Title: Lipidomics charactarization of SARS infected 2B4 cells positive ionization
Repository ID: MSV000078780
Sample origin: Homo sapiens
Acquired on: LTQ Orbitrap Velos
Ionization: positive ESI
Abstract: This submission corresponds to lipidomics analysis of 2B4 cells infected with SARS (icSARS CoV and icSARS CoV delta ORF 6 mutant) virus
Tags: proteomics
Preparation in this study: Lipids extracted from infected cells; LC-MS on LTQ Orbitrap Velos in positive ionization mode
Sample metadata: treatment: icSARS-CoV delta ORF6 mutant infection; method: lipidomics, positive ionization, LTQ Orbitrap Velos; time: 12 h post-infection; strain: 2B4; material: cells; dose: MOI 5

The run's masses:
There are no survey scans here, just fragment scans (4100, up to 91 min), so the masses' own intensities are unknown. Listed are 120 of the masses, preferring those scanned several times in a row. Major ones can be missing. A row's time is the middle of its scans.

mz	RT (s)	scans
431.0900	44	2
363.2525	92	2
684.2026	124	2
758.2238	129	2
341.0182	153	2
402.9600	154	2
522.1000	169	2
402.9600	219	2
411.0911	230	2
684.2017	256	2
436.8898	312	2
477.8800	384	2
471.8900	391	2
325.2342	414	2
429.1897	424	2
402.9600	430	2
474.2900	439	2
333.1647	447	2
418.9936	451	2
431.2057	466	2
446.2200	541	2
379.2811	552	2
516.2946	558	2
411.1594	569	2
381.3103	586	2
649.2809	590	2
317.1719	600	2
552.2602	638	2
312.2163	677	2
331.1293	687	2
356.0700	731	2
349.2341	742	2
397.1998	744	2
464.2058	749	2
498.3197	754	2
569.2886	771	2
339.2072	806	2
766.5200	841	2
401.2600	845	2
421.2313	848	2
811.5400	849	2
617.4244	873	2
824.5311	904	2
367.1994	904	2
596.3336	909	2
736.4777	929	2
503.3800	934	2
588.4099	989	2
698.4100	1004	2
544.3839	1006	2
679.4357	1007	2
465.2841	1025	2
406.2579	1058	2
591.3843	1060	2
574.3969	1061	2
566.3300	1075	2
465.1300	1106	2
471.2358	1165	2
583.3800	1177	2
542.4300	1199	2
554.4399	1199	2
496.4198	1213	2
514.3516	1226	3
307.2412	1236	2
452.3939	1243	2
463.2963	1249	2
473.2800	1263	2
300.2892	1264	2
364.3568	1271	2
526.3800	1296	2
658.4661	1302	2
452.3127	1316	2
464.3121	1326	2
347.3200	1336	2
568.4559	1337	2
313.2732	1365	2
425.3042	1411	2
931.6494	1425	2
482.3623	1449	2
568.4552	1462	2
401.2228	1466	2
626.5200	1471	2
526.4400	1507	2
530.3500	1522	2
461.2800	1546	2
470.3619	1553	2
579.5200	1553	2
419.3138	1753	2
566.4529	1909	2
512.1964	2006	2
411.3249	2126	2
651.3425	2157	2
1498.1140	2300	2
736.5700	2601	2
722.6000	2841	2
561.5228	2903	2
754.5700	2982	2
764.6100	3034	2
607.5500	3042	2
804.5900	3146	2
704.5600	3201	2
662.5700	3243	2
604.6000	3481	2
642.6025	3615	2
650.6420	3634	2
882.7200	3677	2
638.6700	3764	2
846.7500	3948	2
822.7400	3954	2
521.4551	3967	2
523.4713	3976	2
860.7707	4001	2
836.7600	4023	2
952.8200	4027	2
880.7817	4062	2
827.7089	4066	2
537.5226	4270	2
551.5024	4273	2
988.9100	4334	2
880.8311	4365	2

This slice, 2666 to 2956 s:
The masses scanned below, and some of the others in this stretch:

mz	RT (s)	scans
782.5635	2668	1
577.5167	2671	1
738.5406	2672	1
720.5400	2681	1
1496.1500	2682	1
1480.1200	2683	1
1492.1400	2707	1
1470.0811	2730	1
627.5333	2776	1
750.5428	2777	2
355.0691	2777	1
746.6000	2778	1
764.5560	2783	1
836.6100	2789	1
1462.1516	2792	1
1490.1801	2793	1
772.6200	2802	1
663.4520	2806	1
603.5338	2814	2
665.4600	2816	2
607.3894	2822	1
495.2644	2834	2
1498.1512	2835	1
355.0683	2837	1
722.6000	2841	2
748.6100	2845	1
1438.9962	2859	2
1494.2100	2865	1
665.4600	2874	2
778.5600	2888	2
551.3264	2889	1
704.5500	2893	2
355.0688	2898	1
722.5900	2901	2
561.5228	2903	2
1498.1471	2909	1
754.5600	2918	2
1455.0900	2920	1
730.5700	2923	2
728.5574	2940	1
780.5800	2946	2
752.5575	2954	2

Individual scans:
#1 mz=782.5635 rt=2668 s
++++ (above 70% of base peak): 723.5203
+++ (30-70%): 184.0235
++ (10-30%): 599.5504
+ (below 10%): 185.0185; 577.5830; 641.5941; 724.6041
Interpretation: Composition C42H82NNaO8P+; not identified further. This scan alone may not settle the call.
Annotated peaks:
599.5504: C37H76O3P+
184.0235: C7H6NO5+

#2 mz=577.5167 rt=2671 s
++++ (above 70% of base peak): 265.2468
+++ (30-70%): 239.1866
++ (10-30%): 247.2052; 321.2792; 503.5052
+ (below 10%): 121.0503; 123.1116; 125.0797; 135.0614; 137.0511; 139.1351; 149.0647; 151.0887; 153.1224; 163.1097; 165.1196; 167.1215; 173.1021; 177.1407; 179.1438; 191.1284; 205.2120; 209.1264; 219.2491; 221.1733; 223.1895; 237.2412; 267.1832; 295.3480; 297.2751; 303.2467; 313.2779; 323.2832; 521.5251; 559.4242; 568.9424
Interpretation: Ion formula probably C37H69O4+.

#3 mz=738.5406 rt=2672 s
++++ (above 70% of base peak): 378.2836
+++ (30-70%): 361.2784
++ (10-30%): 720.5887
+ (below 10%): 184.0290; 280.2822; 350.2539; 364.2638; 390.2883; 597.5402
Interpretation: Ion formula probably C42H77NO7P+.

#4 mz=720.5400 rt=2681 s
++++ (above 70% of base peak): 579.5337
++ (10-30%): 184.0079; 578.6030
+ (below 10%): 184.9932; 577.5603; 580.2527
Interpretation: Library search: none. Ranked ion formulas (unconfirmed): C42H74NO8+ 0.61. Top candidate: [M+H]+ of C42H73NO8. Under C42H74NO8+: fragments: 579.5337 C37H71O4+, 184.0079 C3H6NO8+.

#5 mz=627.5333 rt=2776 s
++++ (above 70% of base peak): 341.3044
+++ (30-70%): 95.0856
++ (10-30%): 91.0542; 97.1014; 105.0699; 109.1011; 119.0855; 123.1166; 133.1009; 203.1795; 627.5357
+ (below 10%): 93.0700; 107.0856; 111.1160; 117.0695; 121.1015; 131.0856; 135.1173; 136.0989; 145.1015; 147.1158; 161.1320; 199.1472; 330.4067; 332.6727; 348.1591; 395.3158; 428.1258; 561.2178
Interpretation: Likely formula C41H72O5 ([M+H-H2O]+, ion C41H71O4+). Likely class: Glycerolipids.
Annotated peaks:
627.5357: C41H71O4+ (precursor)
395.3158: C24H43O4+
341.3044: C21H41O3+
203.1795: C15H23+
161.1320: C12H17+
147.1158: C11H15+
145.1015: C11H13+
135.1173: C10H15+
133.1009: C10H13+
131.0856: C10H11+
123.1166: C9H15+
121.1015: C9H13+
119.0855: C9H11+
117.0695: C9H9+
111.1160: C8H15+
109.1011: C8H13+
107.0856: C8H11+
105.0699: C8H9+
97.1014: C7H13+
95.0856: C7H11+
93.0700: C7H9+
91.0542: C7H7+

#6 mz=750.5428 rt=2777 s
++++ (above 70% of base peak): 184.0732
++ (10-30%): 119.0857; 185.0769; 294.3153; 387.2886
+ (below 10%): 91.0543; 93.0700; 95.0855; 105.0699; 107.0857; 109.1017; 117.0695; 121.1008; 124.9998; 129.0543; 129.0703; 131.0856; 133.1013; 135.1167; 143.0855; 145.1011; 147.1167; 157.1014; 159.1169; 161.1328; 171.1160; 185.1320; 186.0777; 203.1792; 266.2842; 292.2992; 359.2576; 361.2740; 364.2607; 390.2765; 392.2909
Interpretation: Composition C43H77NO7P+; not identified further. Likely class: Glycerophospholipids.
Annotated peaks:
392.2909: C20H43NO4P+
387.2886: C25H39O3+
359.2576: C23H35O3+
294.3153: C20H40N+
266.2842: C18H36N+
184.0732: C5H15NO4P+
147.1167: C11H15+
145.1011: C11H13+
133.1013: C10H13+
131.0856: C10H11+
129.0543: C6H9O3+
121.1008: C9H13+
119.0857: C9H11+
117.0695: C9H9+
107.0857: C8H11+
105.0699: C8H9+
95.0855: C7H11+
93.0700: C7H9+
91.0543: C7H7+

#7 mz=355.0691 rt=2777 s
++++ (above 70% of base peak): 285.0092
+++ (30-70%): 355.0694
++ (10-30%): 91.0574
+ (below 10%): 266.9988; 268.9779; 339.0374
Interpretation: Likely siloxane background ion.

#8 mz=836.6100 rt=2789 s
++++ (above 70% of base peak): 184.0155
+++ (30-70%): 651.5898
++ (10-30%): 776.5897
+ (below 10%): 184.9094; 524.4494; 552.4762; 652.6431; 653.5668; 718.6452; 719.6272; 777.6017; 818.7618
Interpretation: Ion formula probably C48H87NO8P+. This scan alone may not settle the call.
Annotated peaks:
651.5898: C41H79O5+
184.0155: C7H7NO3P+

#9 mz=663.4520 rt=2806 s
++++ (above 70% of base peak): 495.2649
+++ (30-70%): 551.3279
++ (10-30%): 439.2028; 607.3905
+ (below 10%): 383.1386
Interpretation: [M+H]+, C42H63O4P, CC(C)(C)c1ccc(OP(=O)(Oc2ccc(C(C)(C)C)cc2C(C)(C)C)Oc2ccc(C(C)(C)C)cc2C(C)(C)C)c(C(C)(C)C)c1, Tris(2,4-di-tert-butylphenyl)phosphate [level 2]. Belongs to Organic phosphoric acids and derivatives.
Annotated peaks:
607.3905: C38H56O4P+
551.3279: C34H48O4P+
495.2649: C30H40O4P+
439.2028: C26H32O4P+
383.1386: C22H24O4P+

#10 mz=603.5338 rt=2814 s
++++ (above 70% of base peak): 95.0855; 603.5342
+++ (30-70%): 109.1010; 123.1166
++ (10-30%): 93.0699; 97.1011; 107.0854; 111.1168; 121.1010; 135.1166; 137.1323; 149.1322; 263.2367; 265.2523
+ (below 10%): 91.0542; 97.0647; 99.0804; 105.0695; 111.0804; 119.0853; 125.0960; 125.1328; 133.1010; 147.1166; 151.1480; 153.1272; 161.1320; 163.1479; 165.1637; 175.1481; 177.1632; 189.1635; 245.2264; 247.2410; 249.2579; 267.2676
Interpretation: Likely formula C39H72O5 ([M+H-H2O]+, ion C39H71O4+). Likely class: Glycerolipids.
Annotated peaks:
603.5342: C39H71O4+ (precursor)
267.2676: C18H35O+
265.2523: C18H33O+
263.2367: C18H31O+
247.2410: C18H31+
245.2264: C18H29+
189.1635: C14H21+
175.1481: C13H19+
163.1479: C12H19+
161.1320: C12H17+
153.1272: C10H17O+
151.1480: C11H19+
149.1322: C11H17+
147.1166: C11H15+
137.1323: C10H17+
135.1166: C10H15+
133.1010: C10H13+
123.1166: C9H15+
121.1010: C9H13+
119.0853: C9H11+
111.1168: C8H15+
111.0804: C7H11O+
109.1010: C8H13+
107.0854: C8H11+
97.1011: C7H13+
97.0647: C6H9O+
95.0855: C7H11+
93.0699: C7H9+
91.0542: C7H7+

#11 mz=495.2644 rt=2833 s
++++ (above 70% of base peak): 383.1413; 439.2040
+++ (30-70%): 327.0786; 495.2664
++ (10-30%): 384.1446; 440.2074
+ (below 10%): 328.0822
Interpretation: Likely formula C30H39O4P ([M+H]+, ion C30H40O4P+). Likely class: Organic phosphoric acids and derivatives.
Annotated peaks:
495.2664: C30H40O4P+ (precursor)
439.2040: C26H32O4P+
383.1413: C22H24O4P+
327.0786: C18H16O4P+
Ranked candidates for C30H39O4P [M+H]+:
tris(4-tert-butylphenyl) phosphate, CC(C)(C)c1ccc(OP(=O)(Oc2ccc(C(C)(C)C)cc2)Oc2ccc(C(C)(C)C)cc2)cc1, p=50%
Tris(tert-butylphenyl) phosphate, CC(C)(C)c1ccccc1OP(=O)(Oc1ccccc1C(C)(C)C)Oc1ccccc1C(C)(C)C, p=9%
tris[4-(2-methylpropyl)phenyl] phosphate, CC(C)Cc1ccc(OP(=O)(Oc2ccc(CC(C)C)cc2)Oc2ccc(CC(C)C)cc2)cc1, p=6%
other, p=35%

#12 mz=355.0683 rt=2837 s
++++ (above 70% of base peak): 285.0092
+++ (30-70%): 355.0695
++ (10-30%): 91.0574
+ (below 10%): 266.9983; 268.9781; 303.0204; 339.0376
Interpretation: Likely siloxane background ion. This scan alone may not settle the call.

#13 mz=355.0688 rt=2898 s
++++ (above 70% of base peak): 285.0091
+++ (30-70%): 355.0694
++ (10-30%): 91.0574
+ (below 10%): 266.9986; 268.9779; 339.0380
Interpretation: Likely siloxane background ion.

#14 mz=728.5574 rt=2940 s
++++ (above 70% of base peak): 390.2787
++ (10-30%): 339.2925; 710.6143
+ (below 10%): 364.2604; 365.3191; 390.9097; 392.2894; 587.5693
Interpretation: Likely formula C41H78NO7P ([M+H]+, ion C41H79NO7P+). Likely class: Glycerophospholipids.
Annotated peaks:
390.2787: C27H36NO+
364.2604: C18H39NO4P+
339.2925: C24H37N+•

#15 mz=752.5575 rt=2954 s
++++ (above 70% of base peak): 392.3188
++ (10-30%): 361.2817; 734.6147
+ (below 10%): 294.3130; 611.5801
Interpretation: Ion formula probably C43H79NO7P+.

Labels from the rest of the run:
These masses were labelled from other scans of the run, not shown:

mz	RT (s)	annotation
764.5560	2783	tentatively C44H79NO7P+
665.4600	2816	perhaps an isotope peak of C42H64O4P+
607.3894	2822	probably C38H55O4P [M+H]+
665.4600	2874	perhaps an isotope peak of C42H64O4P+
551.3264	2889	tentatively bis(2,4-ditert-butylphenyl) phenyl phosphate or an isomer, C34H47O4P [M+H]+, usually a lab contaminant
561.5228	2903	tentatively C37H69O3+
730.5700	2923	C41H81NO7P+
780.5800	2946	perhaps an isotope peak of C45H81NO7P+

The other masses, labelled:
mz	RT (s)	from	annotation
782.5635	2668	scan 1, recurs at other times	probably C42H82NNaO8P+ (perhaps background, or a peak's tail)
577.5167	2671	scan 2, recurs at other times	tentatively C37H69O4+ (perhaps background, or a peak's tail)
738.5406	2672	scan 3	tentatively C42H77NO7P+
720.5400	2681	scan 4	no label
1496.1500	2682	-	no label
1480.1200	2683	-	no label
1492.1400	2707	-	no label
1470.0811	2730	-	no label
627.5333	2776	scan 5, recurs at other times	probably C41H72O5 [M+H-H2O]+ (perhaps background, or a peak's tail)
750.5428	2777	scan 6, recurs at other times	C43H77NO7P+ (perhaps background, or a peak's tail)
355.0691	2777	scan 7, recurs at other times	probably a siloxane background ion (perhaps background, or a peak's tail)
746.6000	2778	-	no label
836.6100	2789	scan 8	tentatively C48H87NO8P+
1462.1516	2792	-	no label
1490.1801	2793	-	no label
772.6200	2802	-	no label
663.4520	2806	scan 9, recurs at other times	putatively Tris(2,4-di-tert-butylphenyl)phosphate, C42H63O4P [M+H]+, usually a lab contaminant (perhaps background, or a peak's tail)
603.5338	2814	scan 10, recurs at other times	probably C39H72O5 [M+H-H2O]+ (perhaps background, or a peak's tail)
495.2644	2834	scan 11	probably C30H39O4P [M+H]+
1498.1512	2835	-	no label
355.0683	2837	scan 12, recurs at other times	probably a siloxane background ion (perhaps background, or a peak's tail)
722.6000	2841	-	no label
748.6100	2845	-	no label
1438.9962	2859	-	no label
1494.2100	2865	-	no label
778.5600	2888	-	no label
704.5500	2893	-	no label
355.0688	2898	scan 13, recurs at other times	probably a siloxane background ion (perhaps background, or a peak's tail)
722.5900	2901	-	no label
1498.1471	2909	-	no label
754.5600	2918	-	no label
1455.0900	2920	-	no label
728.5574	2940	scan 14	probably C41H78NO7P [M+H]+
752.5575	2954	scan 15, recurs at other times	tentatively C43H79NO7P+ (perhaps background, or a peak's tail)